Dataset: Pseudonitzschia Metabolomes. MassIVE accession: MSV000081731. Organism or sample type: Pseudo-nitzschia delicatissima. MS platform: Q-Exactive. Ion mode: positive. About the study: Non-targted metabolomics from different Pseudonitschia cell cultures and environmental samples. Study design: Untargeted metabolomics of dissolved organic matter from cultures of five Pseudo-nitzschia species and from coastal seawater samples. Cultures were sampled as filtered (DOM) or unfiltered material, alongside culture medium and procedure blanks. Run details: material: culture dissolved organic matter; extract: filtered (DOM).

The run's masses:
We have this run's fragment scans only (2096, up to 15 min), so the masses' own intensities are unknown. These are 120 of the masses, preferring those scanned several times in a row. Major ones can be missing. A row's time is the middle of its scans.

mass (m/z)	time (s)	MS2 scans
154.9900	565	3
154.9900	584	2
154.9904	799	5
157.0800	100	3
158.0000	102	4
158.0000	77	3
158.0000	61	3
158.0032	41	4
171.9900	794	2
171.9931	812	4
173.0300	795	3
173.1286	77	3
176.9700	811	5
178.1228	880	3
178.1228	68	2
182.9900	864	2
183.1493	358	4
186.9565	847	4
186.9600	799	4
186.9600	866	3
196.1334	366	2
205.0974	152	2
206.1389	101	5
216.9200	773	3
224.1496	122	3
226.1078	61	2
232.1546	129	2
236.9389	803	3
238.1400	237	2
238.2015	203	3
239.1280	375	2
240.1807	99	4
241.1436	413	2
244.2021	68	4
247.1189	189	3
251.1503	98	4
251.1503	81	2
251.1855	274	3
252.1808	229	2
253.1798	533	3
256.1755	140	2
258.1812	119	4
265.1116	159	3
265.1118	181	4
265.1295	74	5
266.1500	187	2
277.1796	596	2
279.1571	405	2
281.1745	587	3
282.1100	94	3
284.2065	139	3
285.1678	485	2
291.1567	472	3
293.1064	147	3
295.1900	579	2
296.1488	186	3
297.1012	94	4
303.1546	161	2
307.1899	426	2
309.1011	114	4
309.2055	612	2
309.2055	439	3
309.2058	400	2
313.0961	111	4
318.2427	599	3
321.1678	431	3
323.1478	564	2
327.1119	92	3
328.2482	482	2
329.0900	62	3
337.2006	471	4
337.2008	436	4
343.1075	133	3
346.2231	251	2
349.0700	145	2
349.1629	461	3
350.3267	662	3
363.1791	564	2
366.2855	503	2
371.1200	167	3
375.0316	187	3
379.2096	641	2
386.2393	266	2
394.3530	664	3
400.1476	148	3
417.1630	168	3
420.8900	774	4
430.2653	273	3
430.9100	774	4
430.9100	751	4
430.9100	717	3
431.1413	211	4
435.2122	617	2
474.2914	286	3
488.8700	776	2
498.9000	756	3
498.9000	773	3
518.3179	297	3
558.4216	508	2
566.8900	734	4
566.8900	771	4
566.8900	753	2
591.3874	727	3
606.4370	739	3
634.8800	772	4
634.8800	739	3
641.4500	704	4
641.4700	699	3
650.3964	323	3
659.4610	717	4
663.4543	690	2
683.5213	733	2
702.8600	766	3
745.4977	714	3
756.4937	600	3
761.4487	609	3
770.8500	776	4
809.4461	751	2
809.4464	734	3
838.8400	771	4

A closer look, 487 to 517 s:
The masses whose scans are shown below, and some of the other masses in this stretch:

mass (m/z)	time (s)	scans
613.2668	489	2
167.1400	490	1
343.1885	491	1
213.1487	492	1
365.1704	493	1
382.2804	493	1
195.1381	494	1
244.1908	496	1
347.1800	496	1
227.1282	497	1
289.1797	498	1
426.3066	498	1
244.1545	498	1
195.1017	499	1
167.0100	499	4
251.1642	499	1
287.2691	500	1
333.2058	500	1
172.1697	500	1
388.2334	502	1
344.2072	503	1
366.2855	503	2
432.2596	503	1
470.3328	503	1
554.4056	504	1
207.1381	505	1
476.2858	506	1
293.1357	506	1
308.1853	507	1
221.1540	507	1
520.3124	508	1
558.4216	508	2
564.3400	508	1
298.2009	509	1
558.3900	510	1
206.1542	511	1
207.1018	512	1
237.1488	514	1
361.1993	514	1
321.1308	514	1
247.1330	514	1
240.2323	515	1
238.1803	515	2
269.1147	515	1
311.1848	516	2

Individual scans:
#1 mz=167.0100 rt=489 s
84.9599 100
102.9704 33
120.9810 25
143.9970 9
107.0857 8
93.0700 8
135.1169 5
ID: Likely calcium adduct ion: CaC3H8N2O2Na+. Confidence 0.86.

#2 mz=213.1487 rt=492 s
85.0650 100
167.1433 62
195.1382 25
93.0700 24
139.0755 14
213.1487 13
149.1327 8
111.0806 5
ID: Ion formula C12H21O3+; adduct and structure open. Confidence 1.00.
Peak assignments:
- 85.0650: C5H9O+
- 93.0700: C7H9+
- 111.0806: C7H11O+
- 139.0755: C8H11O2+ loss of C4H10O
- 149.1327: C11H17+ loss of CH2O2 + H2O
- 167.1433: C11H19O+ loss of CH2O2
- 195.1382: C12H19O2+ loss of H2O
- 213.1487: C12H21O3+ (precursor)

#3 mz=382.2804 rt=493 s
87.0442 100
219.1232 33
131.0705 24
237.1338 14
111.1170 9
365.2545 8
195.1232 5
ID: Ion C18H40NO7+, likely [M+NH4]+ of C18H36O7; structure open. Confidence 0.92.
Peak assignments:
- 87.0442: C4H7O2+
- 111.1170: C8H15+
- 131.0705: C6H11O3+
- 195.1232: C8H19O5+
- 237.1338: C10H21O6+
- 365.2545: C18H37O7+ loss of NH3

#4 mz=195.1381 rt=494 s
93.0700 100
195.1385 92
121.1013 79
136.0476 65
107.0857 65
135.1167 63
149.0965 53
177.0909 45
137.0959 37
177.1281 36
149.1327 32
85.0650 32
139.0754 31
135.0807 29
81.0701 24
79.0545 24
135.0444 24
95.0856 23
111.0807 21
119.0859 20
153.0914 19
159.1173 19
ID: Ion formula C12H19O2+; adduct and structure open. Confidence 1.00.
Peak assignments:
- 79.0545: C6H7+
- 81.0701: C6H9+
- 85.0650: C5H9O+
- 93.0700: C7H9+
- 95.0856: C7H11+
- 107.0857: C8H11+ loss of C4H8O2
- 111.0807: C7H11O+ loss of C5H8O
- 119.0859: C9H11+ loss of C3H8O2
- 121.1013: C9H13+ loss of C3H6O2
- 135.0807: C9H11O+ loss of C3H8O
- 135.1167: C10H15+ loss of C2H4O2
- 137.0959: C9H13O+ loss of C3H6O
- 139.0754: C8H11O2+ loss of C4H8
- 149.0965: C10H13O+ loss of C2H6O
- 149.1327: C11H17+ loss of CH2O2
- 153.0914: C9H13O2+ loss of C3H6
- 159.1173: C12H15+ loss of 2 H2O
- 177.1281: C12H17O+ loss of H2O
- 195.1385: C12H19O2+ (precursor)

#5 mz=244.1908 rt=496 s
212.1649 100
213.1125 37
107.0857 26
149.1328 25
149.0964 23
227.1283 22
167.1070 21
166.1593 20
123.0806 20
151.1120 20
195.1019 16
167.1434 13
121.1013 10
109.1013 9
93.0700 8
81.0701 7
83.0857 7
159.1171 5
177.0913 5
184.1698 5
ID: Ion formula C13H26NO3+; adduct and structure open. Confidence 1.00.
Peak assignments:
- 81.0701: C6H9+
- 83.0857: C6H11+
- 93.0700: C7H9+
- 107.0857: C8H11+
- 109.1013: C8H13+
- 121.1013: C9H13+
- 123.0806: C8H11O+
- 149.0964: C10H13O+
- 149.1328: C11H17+
- 151.1120: C10H15O+
- 159.1171: C12H15+
- 166.1593: C11H20N+ loss of C2H6O3
- 167.1070: C10H15O2+
- 167.1434: C11H19O+ loss of C2H7NO2
- 184.1698: C11H22NO+ loss of C2H4O2
- 212.1649: C12H22NO2+ loss of CH4O

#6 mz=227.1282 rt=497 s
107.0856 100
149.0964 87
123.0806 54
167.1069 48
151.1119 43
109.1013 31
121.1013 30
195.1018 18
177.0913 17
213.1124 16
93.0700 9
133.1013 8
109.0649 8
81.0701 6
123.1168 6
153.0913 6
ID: Ion formula C12H19O4+; adduct and structure open. Confidence 1.00.
Peak assignments:
- 81.0701: C6H9+
- 93.0700: C7H9+
- 107.0856: C8H11+
- 109.0649: C7H9O+
- 109.1013: C8H13+
- 121.1013: C9H13+
- 123.0806: C8H11O+
- 123.1168: C9H15+
- 133.1013: C10H13+ loss of C2H6O4
- 149.0964: C10H13O+ loss of C2H6O3
- 151.1119: C10H15O+ loss of C2H4O3
- 153.0913: C9H13O2+ loss of C3H6O2
- 167.1069: C10H15O2+ loss of C2H4O2
- 177.0913: C11H13O2+
- 195.1018: C11H15O3+ loss of CH4O
- 213.1124: C11H17O4+ loss of CH2

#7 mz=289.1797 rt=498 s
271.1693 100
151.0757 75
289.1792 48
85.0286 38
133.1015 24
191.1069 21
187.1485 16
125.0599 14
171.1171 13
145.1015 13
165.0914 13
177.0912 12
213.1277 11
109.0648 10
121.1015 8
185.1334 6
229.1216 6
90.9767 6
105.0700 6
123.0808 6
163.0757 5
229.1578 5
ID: Ion formula C18H25O3+; adduct and structure open. Confidence 1.00.
Peak assignments:
- 85.0286: C4H5O2+
- 105.0700: C8H9+
- 109.0648: C7H9O+
- 121.1015: C9H13+
- 123.0808: C8H11O+
- 125.0599: C7H9O2+
- 133.1015: C10H13+
- 145.1015: C11H13+
- 151.0757: C9H11O2+
- 163.0757: C10H11O2+
- 165.0914: C10H13O2+
- 171.1171: C13H15+
- 177.0912: C11H13O2+
- 185.1334: C14H17+
- 187.1485: C14H19+
- 191.1069: C12H15O2+ loss of C6H10O
- 213.1277: C15H17O+ loss of C3H8O2
- 229.1216: C15H17O2+ loss of C3H8O
- 271.1693: C18H23O2+ loss of H2O
- 289.1792: C18H25O3+ (precursor)

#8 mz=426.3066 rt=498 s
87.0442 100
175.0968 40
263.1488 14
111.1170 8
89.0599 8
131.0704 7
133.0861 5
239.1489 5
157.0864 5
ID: Ion C20H44NO8+, likely [M+NH4]+ of C20H40O8; structure open. Confidence 0.92.
Peak assignments:
- 87.0442: C4H7O2+
- 89.0599: C4H9O2+
- 111.1170: C8H15+
- 131.0704: C6H11O3+
- 133.0861: C6H13O3+
- 157.0864: C8H13O3+
- 175.0968: C8H15O4+
- 239.1489: C10H23O6+

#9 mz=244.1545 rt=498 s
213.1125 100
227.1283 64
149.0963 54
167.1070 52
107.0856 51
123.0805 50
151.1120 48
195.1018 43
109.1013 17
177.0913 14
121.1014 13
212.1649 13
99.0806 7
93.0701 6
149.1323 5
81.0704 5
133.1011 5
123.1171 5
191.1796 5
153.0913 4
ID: Ion formula C12H22NO4+; adduct and structure open. Confidence 1.00.
Peak assignments:
- 81.0704: C6H9+
- 93.0701: C7H9+
- 99.0806: C6H11O+
- 107.0856: C8H11+
- 109.1013: C8H13+
- 121.1014: C9H13+
- 123.0805: C8H11O+
- 123.1171: C9H15+
- 133.1011: C10H13+
- 149.0963: C10H13O+
- 149.1323: C11H17+ loss of CH5NO4
- 151.1120: C10H15O+ loss of C2H7NO3
- 153.0913: C9H13O2+ loss of C3H9NO2
- 167.1070: C10H15O2+ loss of C2H7NO2
- 177.0913: C11H13O2+
- 195.1018: C11H15O3+
- 213.1125: C11H17O4+ loss of CH5N
- 227.1283: C12H19O4+ loss of NH3

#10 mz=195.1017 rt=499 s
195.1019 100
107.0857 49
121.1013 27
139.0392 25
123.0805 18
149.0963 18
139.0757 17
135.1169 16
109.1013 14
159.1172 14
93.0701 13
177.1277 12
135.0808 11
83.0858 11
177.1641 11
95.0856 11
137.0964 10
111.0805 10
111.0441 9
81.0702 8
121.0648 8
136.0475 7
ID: Ion formula C11H15O3+; adduct and structure open. Confidence 1.00.
Peak assignments:
- 81.0702: C6H9+
- 83.0858: C6H11+
- 93.0701: C7H9+
- 95.0856: C7H11+
- 107.0857: C8H11+ loss of C3H4O3
- 109.1013: C8H13+ loss of C3H2O3
- 111.0441: C6H7O2+ loss of C5H8O
- 111.0805: C7H11O+ loss of C4H4O2
- 121.0648: C8H9O+ loss of C3H6O2
- 121.1013: C9H13+ loss of C2H2O3
- 123.0805: C8H11O+ loss of C3H4O2
- 135.0808: C9H11O+ loss of C2H4O2
- 137.0964: C9H13O+ loss of C2H2O2
- 139.0392: C7H7O3+ loss of C4H8
- 139.0757: C8H11O2+ loss of C3H4O
- 149.0963: C10H13O+ loss of CH2O2
- 195.1019: C11H15O3+ (precursor)

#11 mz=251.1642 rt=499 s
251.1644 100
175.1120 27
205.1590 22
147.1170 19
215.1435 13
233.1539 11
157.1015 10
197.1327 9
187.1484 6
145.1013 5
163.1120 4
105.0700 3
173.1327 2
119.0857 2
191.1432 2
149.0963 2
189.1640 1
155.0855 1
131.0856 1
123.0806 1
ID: Ion C15H23O3+, likely [M+H]+ of C15H22O3; structure open. Confidence 0.93.
Peak assignments:
- 105.0700: C8H9+
- 119.0857: C9H11+
- 123.0806: C8H11O+
- 131.0856: C10H11+
- 145.1013: C11H13+
- 147.1170: C11H15+
- 149.0963: C10H13O+
- 155.0855: C12H11+
- 157.1015: C12H13+
- 163.1120: C11H15O+ loss of C4H8O2
- 173.1327: C13H17+ loss of C2H6O3
- 175.1120: C12H15O+ loss of C3H8O2
- 187.1484: C14H19+ loss of CH2O2 + H2O
- 189.1640: C14H21+ loss of CH2O3
- 191.1432: C13H19O+ loss of C2H4O2
- 197.1327: C15H17+ loss of 3 H2O
- 205.1590: C14H21O+ loss of CH2O2
- 215.1435: C15H19O+ loss of 2 H2O
- 233.1539: C15H21O2+ loss of H2O
- 251.1644: C15H23O3+ (precursor)

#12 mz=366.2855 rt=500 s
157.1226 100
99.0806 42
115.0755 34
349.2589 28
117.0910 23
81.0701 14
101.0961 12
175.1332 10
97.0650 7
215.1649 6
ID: Ion C18H40NO6+, likely [M+NH4]+ of C18H36O6; structure open. Confidence 0.96.
Candidates for C18H36O6 [M+NH4]+, with the chance of each:
- 17% C=CCOCC(C)OCC(C)OCC(C)OCC(C)OCC(C)O
- 11% CC1COC(C)COC(C)COC(C)COC(C)COC(C)CO1
- 7% 1,5,9,13,17,21-hexaoxacyclotetracosane, C1COCCCOCCCOCCCOCCCOCCCOC1
- 4% C=CCOC(C)COC(C)COC(C)COC(C)COC(C)CO
- 61% none of these
Peak assignments:
- 81.0701: C6H9+
- 97.0650: C6H9O+
- 99.0806: C6H11O+
- 101.0961: C6H13O+
- 115.0755: C6H11O2+
- 117.0910: C6H13O2+
- 157.1226: C9H17O2+
- 175.1332: C9H19O3+
- 349.2589: C18H37O6+ loss of NH3

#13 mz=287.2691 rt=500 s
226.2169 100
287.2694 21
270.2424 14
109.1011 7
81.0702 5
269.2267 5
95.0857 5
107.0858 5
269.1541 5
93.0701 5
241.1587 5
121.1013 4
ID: Ion C16H35N2O2+, likely [M+H]+ of C16H34N2O2; structure open. Confidence 0.93.
Candidates for C16H34N2O2 [M+H]+, with the chance of each:
- 46% N-[2-(2-hydroxyethylamino)ethyl]dodecanamide, CCCCCCCCCCCC(=O)NCCNCCO
- 54% none of these
Peak assignments:
- 81.0702: C6H9+
- 93.0701: C7H9+
- 95.0857: C7H11+
- 107.0858: C8H11+
- 109.1011: C8H13+
- 121.1013: C9H13+
- 226.2169: C14H28NO+ loss of C2H7NO
- 270.2424: C16H32NO2+ loss of NH3
- 287.2694: C16H35N2O2+ (precursor)

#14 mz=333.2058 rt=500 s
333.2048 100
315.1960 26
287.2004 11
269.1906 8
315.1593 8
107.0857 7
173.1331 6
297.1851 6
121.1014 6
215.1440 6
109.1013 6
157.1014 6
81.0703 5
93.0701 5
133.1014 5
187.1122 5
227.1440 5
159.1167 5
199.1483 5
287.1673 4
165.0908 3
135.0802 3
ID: Ion formula C20H29O4+; adduct and structure open. Confidence 0.99.
Peak assignments:
- 81.0703: C6H9+
- 93.0701: C7H9+
- 107.0857: C8H11+
- 109.1013: C8H13+
- 121.1014: C9H13+
- 133.1014: C10H13+
- 135.0802: C9H11O+
- 157.1014: C12H13+
- 159.1167: C12H15+
- 165.0908: C10H13O2+
- 173.1331: C13H17+
- 187.1122: C13H15O+
- 199.1483: C15H19+
- 215.1440: C15H19O+
- 227.1440: C16H19O+
- 269.1906: C19H25O+ loss of CH2O2 + H2O
- 287.2004: C19H27O2+ loss of CH2O2
- 297.1851: C20H25O2+ loss of 2 H2O
- 315.1960: C20H27O3+ loss of H2O
- 333.2048: C20H29O4+ (precursor)

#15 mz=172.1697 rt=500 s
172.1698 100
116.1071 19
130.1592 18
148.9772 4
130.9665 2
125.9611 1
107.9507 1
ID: Ion C10H22NO+, likely [M+H]+ of C10H21NO; structure open. Confidence 0.97.
Candidates for C10H21NO [M+H]+, with the chance of each:
- 17% N,N-Dibutylacetamide, CCCCN(CCCC)C(C)=O
- 83% none of these
Peak assignments:
- 116.1071: C6H14NO+ loss of C4H8
- 130.1592: C8H20N+ loss of C2H2O
- 172.1698: C10H22NO+ (precursor)

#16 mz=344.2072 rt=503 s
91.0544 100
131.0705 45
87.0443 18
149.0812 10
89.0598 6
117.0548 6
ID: Ion formula C17H30NO6+; adduct and structure open. Confidence 1.00.
Peak assignments:
- 87.0443: C4H7O2+
- 89.0598: C4H9O2+
- 91.0544: C7H7+
- 117.0548: C5H9O3+
- 131.0705: C6H11O3+
- 149.0812: C6H13O4+

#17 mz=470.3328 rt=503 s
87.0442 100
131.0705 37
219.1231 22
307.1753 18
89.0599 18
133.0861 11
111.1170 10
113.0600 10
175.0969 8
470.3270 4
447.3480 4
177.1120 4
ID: Ion C22H48NO9+, likely [M+NH4]+ of C22H44O9; structure open. Confidence 0.95.
Peak assignments:
- 87.0442: C4H7O2+
- 89.0599: C4H9O2+
- 111.1170: C8H15+
- 113.0600: C6H9O2+
- 131.0705: C6H11O3+
- 133.0861: C6H13O3+
- 175.0969: C8H15O4+
- 177.1120: C8H17O4+
- 219.1231: C10H19O5+

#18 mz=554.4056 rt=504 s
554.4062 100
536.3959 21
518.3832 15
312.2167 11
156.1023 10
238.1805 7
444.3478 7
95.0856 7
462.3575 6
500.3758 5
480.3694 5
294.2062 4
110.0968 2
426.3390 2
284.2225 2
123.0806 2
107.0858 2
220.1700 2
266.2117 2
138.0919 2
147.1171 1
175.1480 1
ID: Ion formula C31H56NO7+; adduct and structure open. Confidence 0.91.
Peak assignments:
- 95.0856: C7H11+
- 107.0858: C8H11+
- 110.0968: C7H12N+
- 123.0806: C8H11O+
- 138.0919: C8H12NO+
- 147.1171: C11H15+
- 156.1023: C8H14NO2+
- 175.1480: C13H19+
- 220.1700: C14H22NO+
- 238.1805: C14H24NO2+
- 266.2117: C16H28NO2+
- 284.2225: C16H30NO3+
- 294.2062: C17H28NO3+
- 312.2167: C17H30NO4+
- 444.3478: C28H46NO3+
- 462.3575: C28H48NO4+ loss of C3H8O3
- 480.3694: C28H50NO5+ loss of C3H6O2
- 500.3758: C31H50NO4+ loss of 3 H2O
- 518.3832: C31H52NO5+ loss of 2 H2O
- 536.3959: C31H54NO6+ loss of H2O
- 554.4062: C31H56NO7+ (precursor)

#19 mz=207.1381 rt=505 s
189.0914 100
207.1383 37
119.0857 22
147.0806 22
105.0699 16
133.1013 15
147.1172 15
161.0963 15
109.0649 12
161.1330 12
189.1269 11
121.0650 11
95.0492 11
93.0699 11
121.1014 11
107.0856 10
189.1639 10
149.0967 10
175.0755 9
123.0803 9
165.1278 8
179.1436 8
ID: Ion formula C13H19O2+; adduct and structure open. Confidence 1.00.
Peak assignments:
- 93.0699: C7H9+
- 95.0492: C6H7O+
- 105.0699: C8H9+
- 107.0856: C8H11+
- 109.0649: C7H9O+ loss of C6H10O
- 119.0857: C9H11+ loss of C4H8O2
- 121.0650: C8H9O+ loss of C5H10O
- 121.1014: C9H13+ loss of C4H6O2
- 123.0803: C8H11O+ loss of C5H8O
- 133.1013: C10H13+ loss of C3H6O2
- 147.0806: C10H11O+ loss of C3H8O
- 147.1172: C11H15+ loss of C2H4O2
- 149.0967: C10H13O+ loss of C3H6O
- 161.0963: C11H13O+ loss of C2H6O
- 161.1330: C12H17+ loss of CH2O2
- 165.1278: C11H17O+ loss of C2H2O
- 179.1436: C12H19O+ loss of CO
- 189.1269: C13H17O+ loss of H2O
- 207.1383: C13H19O2+ (precursor)

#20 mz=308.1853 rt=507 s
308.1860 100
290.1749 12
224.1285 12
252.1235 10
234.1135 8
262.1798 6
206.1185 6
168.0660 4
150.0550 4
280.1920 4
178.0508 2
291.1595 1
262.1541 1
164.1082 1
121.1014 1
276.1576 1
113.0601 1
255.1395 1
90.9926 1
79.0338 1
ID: Ion C17H26NO4+, likely [M+H]+ of C17H25NO4; structure open. Confidence 0.78.
Peak assignments:
- 113.0601: C6H9O2+
- 121.1014: C9H13+
- 150.0550: C8H8NO2+
- 168.0660: C8H10NO3+
- 178.0508: C9H8NO3+
- 206.1185: C12H16NO2+
- 224.1285: C12H18NO3+ loss of C5H8O
- 234.1135: C13H16NO3+ loss of C4H10O
- 252.1235: C13H18NO4+ loss of C4H8
- 262.1798: C16H24NO2+ loss of CH2O2
- 280.1920: C16H26NO3+ loss of CO
- 290.1749: C17H24NO3+ loss of H2O
- 291.1595: C17H23O4+ loss of NH3
- 308.1860: C17H26NO4+ (precursor)

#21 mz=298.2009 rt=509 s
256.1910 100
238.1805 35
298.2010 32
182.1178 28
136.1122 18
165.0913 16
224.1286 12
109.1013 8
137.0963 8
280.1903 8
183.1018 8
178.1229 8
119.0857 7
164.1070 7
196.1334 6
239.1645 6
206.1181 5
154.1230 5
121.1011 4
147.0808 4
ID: Tentative composition C16H28NO4+. Confidence 0.81.
Peak assignments:
- 109.1013: C8H13+
- 119.0857: C9H11+
- 121.1011: C9H13+
- 136.1122: C9H14N+
- 137.0963: C9H13O+
- 147.0808: C10H11O+
- 154.1230: C9H16NO+
- 164.1070: C10H14NO+
- 165.0913: C10H13O2+
- 178.1229: C11H16NO+
- 182.1178: C10H16NO2+
- 183.1018: C10H15O3+
- 196.1334: C11H18NO2+
- 224.1286: C12H18NO3+ loss of C4H10O
- 238.1805: C14H24NO2+ loss of C2H4O2
- 239.1645: C14H23O3+ loss of C2H5NO
- 256.1910: C14H26NO3+ loss of C2H2O
- 280.1903: C16H26NO3+ loss of H2O
- 298.2010: C16H28NO4+ (precursor)

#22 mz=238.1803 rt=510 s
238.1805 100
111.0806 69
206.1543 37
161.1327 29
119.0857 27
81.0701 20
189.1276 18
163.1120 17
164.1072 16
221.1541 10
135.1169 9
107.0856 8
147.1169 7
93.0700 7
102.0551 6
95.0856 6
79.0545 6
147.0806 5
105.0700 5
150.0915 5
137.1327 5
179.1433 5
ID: Ion formula C14H24NO2+; adduct and structure open. Confidence 0.95.
Peak assignments:
- 79.0545: C6H7+
- 81.0701: C6H9+
- 93.0700: C7H9+
- 95.0856: C7H11+
- 102.0551: C4H8NO2+
- 105.0700: C8H9+
- 107.0856: C8H11+
- 111.0806: C7H11O+
- 119.0857: C9H11+
- 135.1169: C10H15+
- 137.1327: C10H17+
- 147.1169: C11H15+ loss of C3H9NO2
- 150.0915: C9H12NO+ loss of C5H12O
- 161.1327: C12H17+ loss of C2H7NO2
- 163.1120: C11H15O+ loss of C3H9NO
- 164.1072: C10H14NO+ loss of C4H10O
- 179.1433: C12H19O+ loss of C2H5NO
- 189.1276: C13H17O+
- 206.1543: C13H20NO+ loss of CH4O
- 221.1541: C14H21O2+ loss of NH3
- 238.1805: C14H24NO2+ (precursor)

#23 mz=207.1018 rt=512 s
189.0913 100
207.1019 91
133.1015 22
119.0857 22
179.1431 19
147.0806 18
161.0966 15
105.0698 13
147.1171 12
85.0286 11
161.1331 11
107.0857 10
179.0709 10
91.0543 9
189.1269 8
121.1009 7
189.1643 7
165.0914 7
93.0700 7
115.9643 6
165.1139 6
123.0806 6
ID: Ion formula C12H15O3+; adduct and structure open. Confidence 0.99.
Peak assignments:
- 85.0286: C4H5O2+
- 91.0543: C7H7+
- 93.0700: C7H9+
- 105.0698: C8H9+
- 107.0857: C8H11+
- 119.0857: C9H11+ loss of C3H4O3
- 121.1009: C9H13+ loss of C3H2O3
- 123.0806: C8H11O+ loss of C4H4O2
- 133.1015: C10H13+ loss of C2H2O3
- 147.0806: C10H11O+ loss of C2H4O2
- 161.0966: C11H13O+ loss of CH2O2
- 165.0914: C10H13O2+ loss of C2H2O
- 179.0709: C10H11O3+ loss of C2H4
- 189.0913: C12H13O2+ loss of H2O
- 207.1019: C12H15O3+ (precursor)

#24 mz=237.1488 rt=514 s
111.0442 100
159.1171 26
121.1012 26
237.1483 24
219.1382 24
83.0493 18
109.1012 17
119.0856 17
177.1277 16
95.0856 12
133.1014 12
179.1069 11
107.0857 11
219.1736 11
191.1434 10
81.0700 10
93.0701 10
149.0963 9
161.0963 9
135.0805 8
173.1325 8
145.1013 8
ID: Ion C14H21O3+, likely [M+H]+ of C14H20O3; structure open. Confidence 0.88.
Peak assignments:
- 81.0700: C6H9+
- 83.0493: C5H7O+
- 93.0701: C7H9+
- 95.0856: C7H11+
- 107.0857: C8H11+
- 109.1012: C8H13+
- 111.0442: C6H7O2+
- 119.0856: C9H11+
- 121.1012: C9H13+
- 133.1014: C10H13+
- 135.0805: C9H11O+
- 145.1013: C11H13+ loss of C3H8O3
- 149.0963: C10H13O+ loss of C4H8O2
- 159.1171: C12H15+ loss of C2H6O3
- 161.0963: C11H13O+ loss of C3H8O2
- 173.1325: C13H17+ loss of CH2O2 + H2O
- 177.1277: C12H17O+ loss of C2H4O2
- 179.1069: C11H15O2+ loss of C3H6O
- 191.1434: C13H19O+ loss of CH2O2
- 219.1382: C14H19O2+ loss of H2O
- 237.1483: C14H21O3+ (precursor)

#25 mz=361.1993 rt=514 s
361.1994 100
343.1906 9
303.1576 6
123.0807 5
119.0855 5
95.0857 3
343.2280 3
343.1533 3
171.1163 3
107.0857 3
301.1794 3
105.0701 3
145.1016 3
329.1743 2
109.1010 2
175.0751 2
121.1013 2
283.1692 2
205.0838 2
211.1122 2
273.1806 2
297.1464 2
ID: Tentative composition C19H30NaO5+. Confidence 0.60.
Peak assignments:
- 95.0857: C7H11+
- 105.0701: C8H9+
- 107.0857: C8H11+
- 109.1010: C8H13+
- 119.0855: C9H11+
- 121.1013: C9H13+
- 123.0807: C8H11O+
- 145.1016: C11H13+
- 171.1163: C13H15+
- 175.0751: C11H11O2+
- 205.0838: C10H14NaO3+
- 283.1692: C19H23O2+
- 301.1794: C19H25O3+
- 303.1576: C16H24NaO4+ loss of C3H6O
- 361.1994: C19H30NaO5+ (precursor)

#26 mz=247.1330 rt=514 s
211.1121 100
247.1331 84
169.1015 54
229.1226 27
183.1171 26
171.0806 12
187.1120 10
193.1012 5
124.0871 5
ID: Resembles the [M+H]+ spectrum of 14-Hydroxy-Parthenolide (C=C1C(=O)OC2C1CCC(CO)=CCCC1(C)OC21, m/z 265.1434); the precursor differs by -H2O. (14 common, 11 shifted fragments) That gives C15H19O3+. The formula is firmer than the structure.
Peak assignments:
- 169.1015: C13H13+ loss of C2H6O3
- 171.0806: C12H11O+ loss of C3H8O2
- 183.1171: C14H15+ loss of CH2O2 + H2O
- 187.1120: C13H15O+ loss of C2H4O2
- 193.1012: C15H13+ loss of 3 H2O
- 211.1121: C15H15O+ loss of 2 H2O
- 229.1226: C15H17O2+ loss of H2O
- 247.1331: C15H19O3+ (precursor)

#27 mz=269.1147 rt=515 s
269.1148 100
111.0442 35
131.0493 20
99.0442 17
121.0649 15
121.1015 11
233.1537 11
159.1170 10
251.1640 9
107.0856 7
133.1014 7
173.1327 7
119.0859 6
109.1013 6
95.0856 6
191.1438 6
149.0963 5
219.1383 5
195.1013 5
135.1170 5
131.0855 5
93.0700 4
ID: Ion formula C15H18NaO3+; adduct and structure open. This ion alone may not settle the call. Confidence 0.97.
Peak assignments:
- 93.0700: C7H9+
- 95.0856: C7H11+
- 99.0442: C5H7O2+
- 107.0856: C8H11+
- 109.1013: C8H13+
- 111.0442: C6H7O2+
- 119.0859: C9H11+
- 121.0649: C8H9O+
- 121.1015: C9H13+
- 131.0493: C9H7O+
- 131.0855: C10H11+
- 133.1014: C10H13+
- 135.1170: C10H15+
- 149.0963: C10H13O+
- 159.1170: C12H15+
- 173.1327: C13H17+ loss of C2HNaO3
- 195.1013: C11H15O3+ loss of C4H3Na
- 269.1148: C15H18NaO3+ (precursor)

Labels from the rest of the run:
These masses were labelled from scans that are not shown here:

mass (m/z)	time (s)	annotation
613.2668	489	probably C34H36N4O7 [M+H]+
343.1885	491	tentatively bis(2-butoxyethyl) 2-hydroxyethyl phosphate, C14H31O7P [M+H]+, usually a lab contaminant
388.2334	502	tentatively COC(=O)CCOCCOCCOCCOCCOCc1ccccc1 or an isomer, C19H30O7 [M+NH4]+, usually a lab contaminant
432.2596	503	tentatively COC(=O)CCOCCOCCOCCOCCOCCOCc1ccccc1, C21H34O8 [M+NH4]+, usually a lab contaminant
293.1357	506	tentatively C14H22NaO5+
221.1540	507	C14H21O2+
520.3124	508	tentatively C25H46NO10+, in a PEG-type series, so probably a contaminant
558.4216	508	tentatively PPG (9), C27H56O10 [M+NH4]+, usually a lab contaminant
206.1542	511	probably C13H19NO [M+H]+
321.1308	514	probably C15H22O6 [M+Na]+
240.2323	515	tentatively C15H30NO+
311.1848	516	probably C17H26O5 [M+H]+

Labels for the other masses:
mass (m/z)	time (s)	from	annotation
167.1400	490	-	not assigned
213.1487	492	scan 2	C12H21O3+
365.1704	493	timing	probably [M+Na]+ of the molecule that gives 343.1885 (tentatively bis(2-butoxyethyl) 2-hydroxyethyl phosphate), usually a lab contaminant
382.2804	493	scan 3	probably C18H36O7 [M+NH4]+
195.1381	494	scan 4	C12H19O2+
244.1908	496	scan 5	C13H26NO3+
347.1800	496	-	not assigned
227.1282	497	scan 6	C12H19O4+
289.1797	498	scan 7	C18H25O3+
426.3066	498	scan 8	probably C20H40O8 [M+NH4]+
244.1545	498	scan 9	C12H22NO4+
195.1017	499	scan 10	C11H15O3+
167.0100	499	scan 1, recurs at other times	probably a calcium adduct ion (perhaps background, or a peak's tail)
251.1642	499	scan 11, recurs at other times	probably C15H22O3 [M+H]+ (perhaps background, or a peak's tail)
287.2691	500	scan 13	probably C16H34N2O2 [M+H]+
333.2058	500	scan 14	C20H29O4+
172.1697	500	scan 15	probably C10H21NO [M+H]+
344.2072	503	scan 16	C17H30NO6+, in a PEG-type series, so probably a contaminant
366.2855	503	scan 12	probably C18H36O6 [M+NH4]+
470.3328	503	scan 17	probably C22H44O9 [M+NH4]+
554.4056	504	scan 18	C31H56NO7+
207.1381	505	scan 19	C13H19O2+
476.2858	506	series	probably an ethoxylated polymer, in a series with steps of C2H4O
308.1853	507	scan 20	probably C17H25NO4 [M+H]+
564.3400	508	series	probably an ethoxylated polymer, in a series with steps of C2H4O
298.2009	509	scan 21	tentatively C16H28NO4+
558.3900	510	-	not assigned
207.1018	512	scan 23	C12H15O3+
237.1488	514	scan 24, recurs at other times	probably C14H20O3 [M+H]+ (perhaps background, or a peak's tail)
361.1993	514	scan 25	tentatively C19H30NaO5+
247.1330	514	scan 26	C15H19O3+
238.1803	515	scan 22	C14H24NO2+
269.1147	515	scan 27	probably C15H18NaO3+

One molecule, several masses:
- At 491 s, 2 masses probably come from one molecule, tentatively bis(2-butoxyethyl) 2-hydroxyethyl phosphate (C14H31O7P), usually a lab contaminant: 343.1885 [M+H]+ and 365.1704 [M+Na]+.